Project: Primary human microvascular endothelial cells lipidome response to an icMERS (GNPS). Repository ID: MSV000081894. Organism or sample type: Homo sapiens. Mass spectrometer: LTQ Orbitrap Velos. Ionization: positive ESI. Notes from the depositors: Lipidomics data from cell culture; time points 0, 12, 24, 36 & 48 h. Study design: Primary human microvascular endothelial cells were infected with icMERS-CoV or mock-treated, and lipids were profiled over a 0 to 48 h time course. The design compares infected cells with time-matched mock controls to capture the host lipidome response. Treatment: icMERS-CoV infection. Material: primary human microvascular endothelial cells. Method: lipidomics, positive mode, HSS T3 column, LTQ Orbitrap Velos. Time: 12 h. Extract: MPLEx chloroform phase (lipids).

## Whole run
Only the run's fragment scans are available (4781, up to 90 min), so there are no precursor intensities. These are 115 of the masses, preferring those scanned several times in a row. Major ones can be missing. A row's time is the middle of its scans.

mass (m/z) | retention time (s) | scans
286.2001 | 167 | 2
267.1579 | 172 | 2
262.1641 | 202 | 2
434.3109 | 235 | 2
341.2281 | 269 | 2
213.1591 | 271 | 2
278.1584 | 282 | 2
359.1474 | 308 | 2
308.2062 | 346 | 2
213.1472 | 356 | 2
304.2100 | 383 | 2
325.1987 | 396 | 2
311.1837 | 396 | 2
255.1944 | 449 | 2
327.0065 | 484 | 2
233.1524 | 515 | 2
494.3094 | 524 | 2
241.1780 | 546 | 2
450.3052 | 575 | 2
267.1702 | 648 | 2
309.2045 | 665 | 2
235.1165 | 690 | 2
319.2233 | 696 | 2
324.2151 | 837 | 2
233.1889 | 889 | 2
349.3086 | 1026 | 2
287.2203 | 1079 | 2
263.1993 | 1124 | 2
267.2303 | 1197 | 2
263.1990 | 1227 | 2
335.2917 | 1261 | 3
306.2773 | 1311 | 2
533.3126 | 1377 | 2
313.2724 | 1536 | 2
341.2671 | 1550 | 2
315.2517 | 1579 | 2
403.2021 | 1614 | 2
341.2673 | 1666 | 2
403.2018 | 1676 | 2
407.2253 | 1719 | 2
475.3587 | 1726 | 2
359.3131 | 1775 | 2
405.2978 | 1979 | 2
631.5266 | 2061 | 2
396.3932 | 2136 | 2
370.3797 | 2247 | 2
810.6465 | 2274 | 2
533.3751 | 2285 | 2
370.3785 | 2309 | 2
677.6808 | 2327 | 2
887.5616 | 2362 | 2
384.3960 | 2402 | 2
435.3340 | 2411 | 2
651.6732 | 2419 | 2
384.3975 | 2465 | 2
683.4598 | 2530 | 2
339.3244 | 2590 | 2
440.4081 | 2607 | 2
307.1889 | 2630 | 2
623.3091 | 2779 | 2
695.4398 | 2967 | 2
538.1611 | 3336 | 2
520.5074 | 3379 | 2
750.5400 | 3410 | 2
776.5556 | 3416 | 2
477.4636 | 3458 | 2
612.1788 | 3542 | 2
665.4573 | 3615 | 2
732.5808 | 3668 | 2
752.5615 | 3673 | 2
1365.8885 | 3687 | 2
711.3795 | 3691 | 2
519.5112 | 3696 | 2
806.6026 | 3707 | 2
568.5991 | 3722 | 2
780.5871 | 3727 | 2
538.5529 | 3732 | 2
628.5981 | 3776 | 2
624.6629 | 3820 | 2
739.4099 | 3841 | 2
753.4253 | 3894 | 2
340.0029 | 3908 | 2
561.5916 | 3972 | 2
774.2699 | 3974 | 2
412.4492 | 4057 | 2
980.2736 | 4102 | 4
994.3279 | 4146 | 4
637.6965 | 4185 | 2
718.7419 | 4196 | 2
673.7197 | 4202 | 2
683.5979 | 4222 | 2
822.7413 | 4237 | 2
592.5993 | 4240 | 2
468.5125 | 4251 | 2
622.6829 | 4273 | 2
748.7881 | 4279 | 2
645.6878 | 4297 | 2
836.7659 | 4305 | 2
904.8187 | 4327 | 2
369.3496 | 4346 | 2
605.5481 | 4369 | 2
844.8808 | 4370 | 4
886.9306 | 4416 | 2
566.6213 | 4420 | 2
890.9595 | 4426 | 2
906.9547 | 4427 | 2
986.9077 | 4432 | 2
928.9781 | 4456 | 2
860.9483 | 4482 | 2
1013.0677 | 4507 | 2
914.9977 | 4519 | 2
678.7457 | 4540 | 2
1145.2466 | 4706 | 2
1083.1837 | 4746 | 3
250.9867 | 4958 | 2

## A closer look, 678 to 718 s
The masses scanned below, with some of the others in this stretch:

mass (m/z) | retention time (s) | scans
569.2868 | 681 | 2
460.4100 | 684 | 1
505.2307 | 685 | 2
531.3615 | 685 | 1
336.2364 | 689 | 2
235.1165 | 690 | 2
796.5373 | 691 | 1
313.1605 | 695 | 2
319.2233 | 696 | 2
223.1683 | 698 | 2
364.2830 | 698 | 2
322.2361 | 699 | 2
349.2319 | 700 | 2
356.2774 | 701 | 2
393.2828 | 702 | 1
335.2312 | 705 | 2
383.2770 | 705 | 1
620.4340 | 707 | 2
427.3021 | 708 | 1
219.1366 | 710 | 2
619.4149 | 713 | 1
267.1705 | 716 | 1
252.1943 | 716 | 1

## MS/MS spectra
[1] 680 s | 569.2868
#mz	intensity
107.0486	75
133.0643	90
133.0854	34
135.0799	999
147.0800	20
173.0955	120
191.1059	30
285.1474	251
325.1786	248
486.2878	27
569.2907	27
Tentatively CC(C)(c1ccc(O)cc1)c1ccc(OCC(O)COc2ccc(C(C)(C)c3ccc(OCC4CO4)cc3)cc2)cc1 or a related isomer (C36H40O6, [M+H]+). Class: Benzene and substituted derivatives.
Annotated peaks:
107.0486: C7H7O+
133.0643: C9H9O+
135.0799: C9H11O+
173.0955: C12H13O+
285.1474: C18H21O3+
325.1786: C21H25O3+
569.2907: C36H41O6+ (precursor)

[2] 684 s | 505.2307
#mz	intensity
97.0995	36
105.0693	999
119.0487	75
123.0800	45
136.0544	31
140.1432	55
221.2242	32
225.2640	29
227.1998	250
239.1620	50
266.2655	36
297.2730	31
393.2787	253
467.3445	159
Low-mass fragments fit 140.1432 C9H18N+, 105.0693 C8H9+.

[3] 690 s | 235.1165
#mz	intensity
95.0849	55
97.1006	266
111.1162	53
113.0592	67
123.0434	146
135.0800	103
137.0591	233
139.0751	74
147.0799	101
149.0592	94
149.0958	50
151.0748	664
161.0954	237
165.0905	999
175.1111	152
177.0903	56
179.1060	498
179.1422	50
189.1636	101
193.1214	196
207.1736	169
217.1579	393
Low-mass fragments fit 149.0958 C10H13O+, 135.0800 C9H11O+, 97.1006 C7H13+, 95.0849 C7H11+.

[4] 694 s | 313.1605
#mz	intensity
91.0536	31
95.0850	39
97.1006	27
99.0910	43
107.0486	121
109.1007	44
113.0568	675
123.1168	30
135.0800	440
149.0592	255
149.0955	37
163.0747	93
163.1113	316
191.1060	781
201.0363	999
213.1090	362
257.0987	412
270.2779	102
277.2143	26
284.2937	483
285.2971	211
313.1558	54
Ion formula probably C14H26NaO6+. A better scan would help confirm this.
Structure candidates for C14H26O6 [M+Na]+, most likely first:
CC(C)(C)OC(=O)OCCCCOC(=O)OC(C)(C)C (in silico) 0.10
something else 0.90
Annotated peaks:
107.0486: C7H7O+
109.1007: C8H13+
113.0568: C4H10NaO2+
135.0800: C9H11O+
149.0592: C9H9O2+
163.0747: C10H11O2+
163.1113: C11H15O+
191.1060: C12H15O2+
201.0363: C6H10NaO6+ (C8H16 lost)
213.1090: C9H18NaO4+ (C5H8O2 lost)
257.0987: C10H18NaO6+ (C4H8 lost)

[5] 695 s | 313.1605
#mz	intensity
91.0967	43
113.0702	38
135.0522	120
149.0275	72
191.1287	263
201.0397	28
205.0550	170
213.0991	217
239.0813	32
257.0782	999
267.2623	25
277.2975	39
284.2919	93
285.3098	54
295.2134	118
Ion formula probably C14H26NaO6+. A better scan would help confirm this. Much of the strong signal is not assigned to this ion.

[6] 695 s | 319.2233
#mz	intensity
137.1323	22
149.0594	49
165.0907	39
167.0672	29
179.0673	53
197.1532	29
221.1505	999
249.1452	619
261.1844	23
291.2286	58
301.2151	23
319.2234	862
Ion formula probably C18H32NaO3+. A better scan would help confirm this.
Annotated peaks:
179.0673: C8H12NaO3+ (C10H20 lost)
221.1505: C12H22NaO2+ (C6H10O lost)
249.1452: C13H22NaO3+ (C5H10 lost)
291.2286: C17H32NaO2+ (CO lost)
319.2234: C18H32NaO3+ (precursor)

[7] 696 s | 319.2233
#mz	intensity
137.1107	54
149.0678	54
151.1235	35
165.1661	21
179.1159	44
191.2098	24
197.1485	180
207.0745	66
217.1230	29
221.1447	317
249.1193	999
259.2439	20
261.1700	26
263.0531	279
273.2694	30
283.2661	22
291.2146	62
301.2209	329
Ion formula probably C18H32NaO3+. A better scan would help confirm this. Much of the strong signal is not assigned to this ion.

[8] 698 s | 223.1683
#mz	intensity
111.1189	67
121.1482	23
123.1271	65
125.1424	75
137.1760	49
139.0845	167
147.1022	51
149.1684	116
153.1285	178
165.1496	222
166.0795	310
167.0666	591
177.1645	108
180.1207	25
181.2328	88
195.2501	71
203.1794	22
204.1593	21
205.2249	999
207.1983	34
Ion formula C14H23O2+; adduct and structure open. A better scan would help confirm this.

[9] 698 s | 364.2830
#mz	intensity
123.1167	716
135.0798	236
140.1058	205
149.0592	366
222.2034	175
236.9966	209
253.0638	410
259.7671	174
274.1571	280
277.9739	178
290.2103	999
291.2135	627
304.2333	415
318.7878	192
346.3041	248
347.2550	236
Ion formula C22H38NO3+; adduct and structure open.

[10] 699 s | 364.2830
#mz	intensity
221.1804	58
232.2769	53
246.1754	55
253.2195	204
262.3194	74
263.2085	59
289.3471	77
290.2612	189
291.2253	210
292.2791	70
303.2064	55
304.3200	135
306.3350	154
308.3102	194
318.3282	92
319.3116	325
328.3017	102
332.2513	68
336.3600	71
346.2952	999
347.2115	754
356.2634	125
Ion formula C22H38NO3+; adduct and structure open. A better scan would help confirm this. Much of the strong signal is not assigned to this ion.

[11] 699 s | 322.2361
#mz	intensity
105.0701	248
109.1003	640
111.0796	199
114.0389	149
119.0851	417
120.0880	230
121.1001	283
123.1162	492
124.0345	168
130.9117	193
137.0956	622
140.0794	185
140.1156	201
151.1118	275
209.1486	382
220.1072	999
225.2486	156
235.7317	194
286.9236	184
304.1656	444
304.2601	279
Ion formula probably C19H32NO3+.

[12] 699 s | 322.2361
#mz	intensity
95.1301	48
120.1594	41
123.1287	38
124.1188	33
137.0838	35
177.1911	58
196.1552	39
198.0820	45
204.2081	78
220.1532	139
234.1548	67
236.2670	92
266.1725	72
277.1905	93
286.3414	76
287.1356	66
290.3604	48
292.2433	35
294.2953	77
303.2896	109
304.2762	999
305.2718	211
Ion formula probably C19H32NO3+.

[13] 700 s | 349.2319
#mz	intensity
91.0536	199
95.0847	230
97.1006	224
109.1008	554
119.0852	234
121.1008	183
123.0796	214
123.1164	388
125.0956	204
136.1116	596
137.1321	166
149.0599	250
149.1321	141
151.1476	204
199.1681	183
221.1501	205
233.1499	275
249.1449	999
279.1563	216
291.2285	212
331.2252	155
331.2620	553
Formula candidates: C16H33N2O6+, score 0.66. If right, neutral C16H32N2O6, [M+H]+. Under C16H33N2O6+: fragment formulas: 249.1449 C10H21N2O5+, 233.1499 C10H21N2O4+, 199.1681 C12H23O2+, 151.1476 C11H19+, 149.1321 C11H17+, 149.0599 C9H9O2+, 137.1321 C10H17+, 136.1116 C9H14N+, 125.0956 C8H13O+, 123.1164 C9H15+, 123.0796 C8H11O+, 121.1008 C9H13+, 119.0852 C9H11+, 109.1008 C8H13+, 97.1006 C7H13+, 95.0847 C7H11+, 91.0536 C7H7+.

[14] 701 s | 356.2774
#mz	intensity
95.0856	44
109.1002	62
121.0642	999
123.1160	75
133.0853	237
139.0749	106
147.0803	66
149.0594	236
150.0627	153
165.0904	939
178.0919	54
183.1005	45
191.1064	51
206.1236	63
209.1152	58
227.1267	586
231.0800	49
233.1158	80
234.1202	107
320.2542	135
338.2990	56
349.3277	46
Likely formula C20H34O4 ([M+NH4]+, ion C20H38NO4+).
Structure candidates for C20H34O4 [M+NH4]+, most likely first:
CC(C)(C)CC(C)(C)c1ccc(OCCOCCOCCO)cc1 0.27
2-[2-(2-octoxyethoxy)ethoxy]ethoxybenzene, CCCCCCCCOCCOCCOCCOc1ccccc1 0.05
something else 0.68
Annotated peaks:
95.0856: C7H11+
109.1002: C8H13+
121.0642: C8H9O+
123.1160: C9H15+
139.0749: C8H11O2+
147.0803: C10H11O+
149.0594: C9H9O2+
165.0904: C10H13O2+
183.1005: C10H15O3+ (C10H23NO lost)
191.1064: C12H15O2+
227.1267: C12H19O4+ (C8H19N lost)

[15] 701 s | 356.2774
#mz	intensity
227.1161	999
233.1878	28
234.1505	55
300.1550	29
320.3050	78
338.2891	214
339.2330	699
Ion formula probably C20H38NO4+. A better scan would help confirm this.

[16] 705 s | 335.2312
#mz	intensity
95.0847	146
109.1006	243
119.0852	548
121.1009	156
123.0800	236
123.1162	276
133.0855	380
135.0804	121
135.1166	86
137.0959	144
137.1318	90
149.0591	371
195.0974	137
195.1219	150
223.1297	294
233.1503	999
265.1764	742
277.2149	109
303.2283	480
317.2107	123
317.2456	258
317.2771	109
Ion formula probably C19H31N2O3+. A better scan would help confirm this.

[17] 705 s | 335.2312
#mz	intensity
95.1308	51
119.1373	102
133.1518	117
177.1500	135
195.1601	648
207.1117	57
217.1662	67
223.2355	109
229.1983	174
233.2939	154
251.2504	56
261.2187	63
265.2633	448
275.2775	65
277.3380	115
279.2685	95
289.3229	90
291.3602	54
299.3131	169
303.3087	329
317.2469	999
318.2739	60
Ion formula probably C19H31N2O3+. A better scan would help confirm this. Much of the strong signal is not assigned to this ion.

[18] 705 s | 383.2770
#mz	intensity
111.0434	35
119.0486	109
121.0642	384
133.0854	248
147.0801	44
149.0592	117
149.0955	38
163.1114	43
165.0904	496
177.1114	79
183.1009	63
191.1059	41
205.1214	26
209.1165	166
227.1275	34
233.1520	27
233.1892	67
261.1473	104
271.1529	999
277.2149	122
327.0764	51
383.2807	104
[M+H]+ of C22H38O5, probably Triton X-45(n=4), CC(C)(C)CC(C)(C)c1ccc(OCCOCCOCCOCCO)cc1. Class: Benzene and substituted derivatives.
Structure candidates for C22H38O5 [M+H]+, most likely first:
Triton X-45(n=4), CC(C)(C)CC(C)(C)c1ccc(OCCOCCOCCOCCO)cc1 0.75
something else 0.25
Annotated peaks:
119.0486: C8H7O+
121.0642: C8H9O+
147.0801: C10H11O+
149.0592: C9H9O2+
163.1114: C11H15O+
165.0904: C10H13O2+
183.1009: C10H15O3+
191.1059: C12H15O2+
209.1165: C12H17O3+ (C10H22O2 lost)
233.1892: C16H25O+ from *CCOc1ccc(C(C)(C)CC(C)(C)C)cc1
271.1529: C14H23O5+ from *c1ccc(OCCOCCOCCOCCO)cc1
277.2149: C18H29O2+ from *CCOCCOc1ccc(C(C)(C)CC(C)(C)C)cc1
383.2807: C22H39O5+ (precursor)

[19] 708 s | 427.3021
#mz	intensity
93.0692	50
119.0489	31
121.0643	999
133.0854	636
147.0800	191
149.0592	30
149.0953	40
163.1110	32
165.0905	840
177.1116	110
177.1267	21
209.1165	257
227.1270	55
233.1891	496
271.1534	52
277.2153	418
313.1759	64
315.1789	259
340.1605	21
[M+H]+ of C24H42O6; best candidate, uncertain: CC(C)(C)CC(C)(C)c1ccc(OCCOCCOCCOCCOCCO)cc1. Class: Benzene and substituted derivatives.
Structure candidates for C24H42O6 [M+H]+, most likely first:
CC(C)(C)CC(C)(C)c1ccc(OCCOCCOCCOCCOCCO)cc1 0.69
CCCCCC(C)(C)c1ccc(OCCOCCOCCOCCOCCO)cc1 0.04
something else 0.27
Annotated peaks:
93.0692: C7H9+
121.0643: C8H9O+
147.0800: C10H11O+
165.0905: C10H13O2+
209.1165: C12H17O3+
227.1270: C12H19O4+
233.1891: C16H25O+ (C8H18O5 lost)
271.1534: C14H23O5+ (C10H20O lost)
277.2153: C18H29O2+ (C6H14O4 lost)
315.1789: C16H27O6+ (C8H16 lost)

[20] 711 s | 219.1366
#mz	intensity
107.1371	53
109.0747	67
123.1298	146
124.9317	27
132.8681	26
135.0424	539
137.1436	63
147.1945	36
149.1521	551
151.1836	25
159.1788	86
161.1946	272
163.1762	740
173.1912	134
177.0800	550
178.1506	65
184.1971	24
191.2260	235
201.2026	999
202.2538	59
Ion formula C14H19O2+; adduct and structure open. A better scan would help confirm this. Much of the strong signal is not assigned to this ion.

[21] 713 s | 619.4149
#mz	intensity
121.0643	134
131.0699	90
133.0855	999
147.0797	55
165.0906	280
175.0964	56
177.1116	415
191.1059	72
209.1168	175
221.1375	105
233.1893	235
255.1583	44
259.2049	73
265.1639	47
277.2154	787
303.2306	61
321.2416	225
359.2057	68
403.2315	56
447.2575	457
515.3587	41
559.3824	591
Low-mass fragments fit 133.0855 C6H13O3+, 131.0699 C6H11O3+. Formula candidates: C31H59N2O10+, score 0.13.

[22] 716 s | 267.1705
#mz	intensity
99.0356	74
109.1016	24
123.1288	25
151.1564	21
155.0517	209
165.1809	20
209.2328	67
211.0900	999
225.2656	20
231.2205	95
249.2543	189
Ion formula probably C12H28O4P+. Much of the strong signal is not assigned to this ion.

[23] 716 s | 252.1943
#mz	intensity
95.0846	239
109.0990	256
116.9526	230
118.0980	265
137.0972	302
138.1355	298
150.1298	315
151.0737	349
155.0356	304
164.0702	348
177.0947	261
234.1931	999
Ion formula probably C15H26NO2+.

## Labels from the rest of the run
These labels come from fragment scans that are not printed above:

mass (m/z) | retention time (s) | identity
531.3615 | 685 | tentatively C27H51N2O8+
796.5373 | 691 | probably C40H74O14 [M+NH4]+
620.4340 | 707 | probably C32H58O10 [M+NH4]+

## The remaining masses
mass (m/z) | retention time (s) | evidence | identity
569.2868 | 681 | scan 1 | tentatively CC(C)(c1ccc(O)cc1)c1ccc(OCC(O)COc2ccc(C(C)(C)c3ccc(OCC4CO4)cc3)cc2)cc1 or an isomer, C36H40O6 [M+H]+, usually a lab contaminant
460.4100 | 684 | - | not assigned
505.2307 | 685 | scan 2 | not assigned
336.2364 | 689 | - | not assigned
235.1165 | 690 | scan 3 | not assigned
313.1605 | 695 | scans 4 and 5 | tentatively C14H26NaO6+
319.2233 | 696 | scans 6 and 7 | tentatively C18H32NaO3+
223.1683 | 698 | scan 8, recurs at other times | probably C14H23O2+ (perhaps background, or a peak's tail)
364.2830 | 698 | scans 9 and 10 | probably C22H38NO3+
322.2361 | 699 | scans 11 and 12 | tentatively C19H32NO3+
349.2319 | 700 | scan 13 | not assigned
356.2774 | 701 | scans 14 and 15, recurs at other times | probably C20H34O4 [M+NH4]+ (perhaps background, or a peak's tail)
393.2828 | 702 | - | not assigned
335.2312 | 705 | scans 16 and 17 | tentatively C19H31N2O3+
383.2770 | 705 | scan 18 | likely Triton X-45(n=4), C22H38O5 [M+H]+, usually a lab contaminant
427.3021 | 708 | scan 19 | tentatively CC(C)(C)CC(C)(C)c1ccc(OCCOCCOCCOCCOCCO)cc1, C24H42O6 [M+H]+, usually a lab contaminant
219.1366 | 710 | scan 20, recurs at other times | probably C14H19O2+ (the spectrum may be mixed) (perhaps background, or a peak's tail)
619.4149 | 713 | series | probably a PEG-type polymer or detergent, in a series with steps of C2H4O
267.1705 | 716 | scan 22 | tentatively C12H28O4P+ (the spectrum may be mixed)
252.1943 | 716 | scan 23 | tentatively C15H26NO2+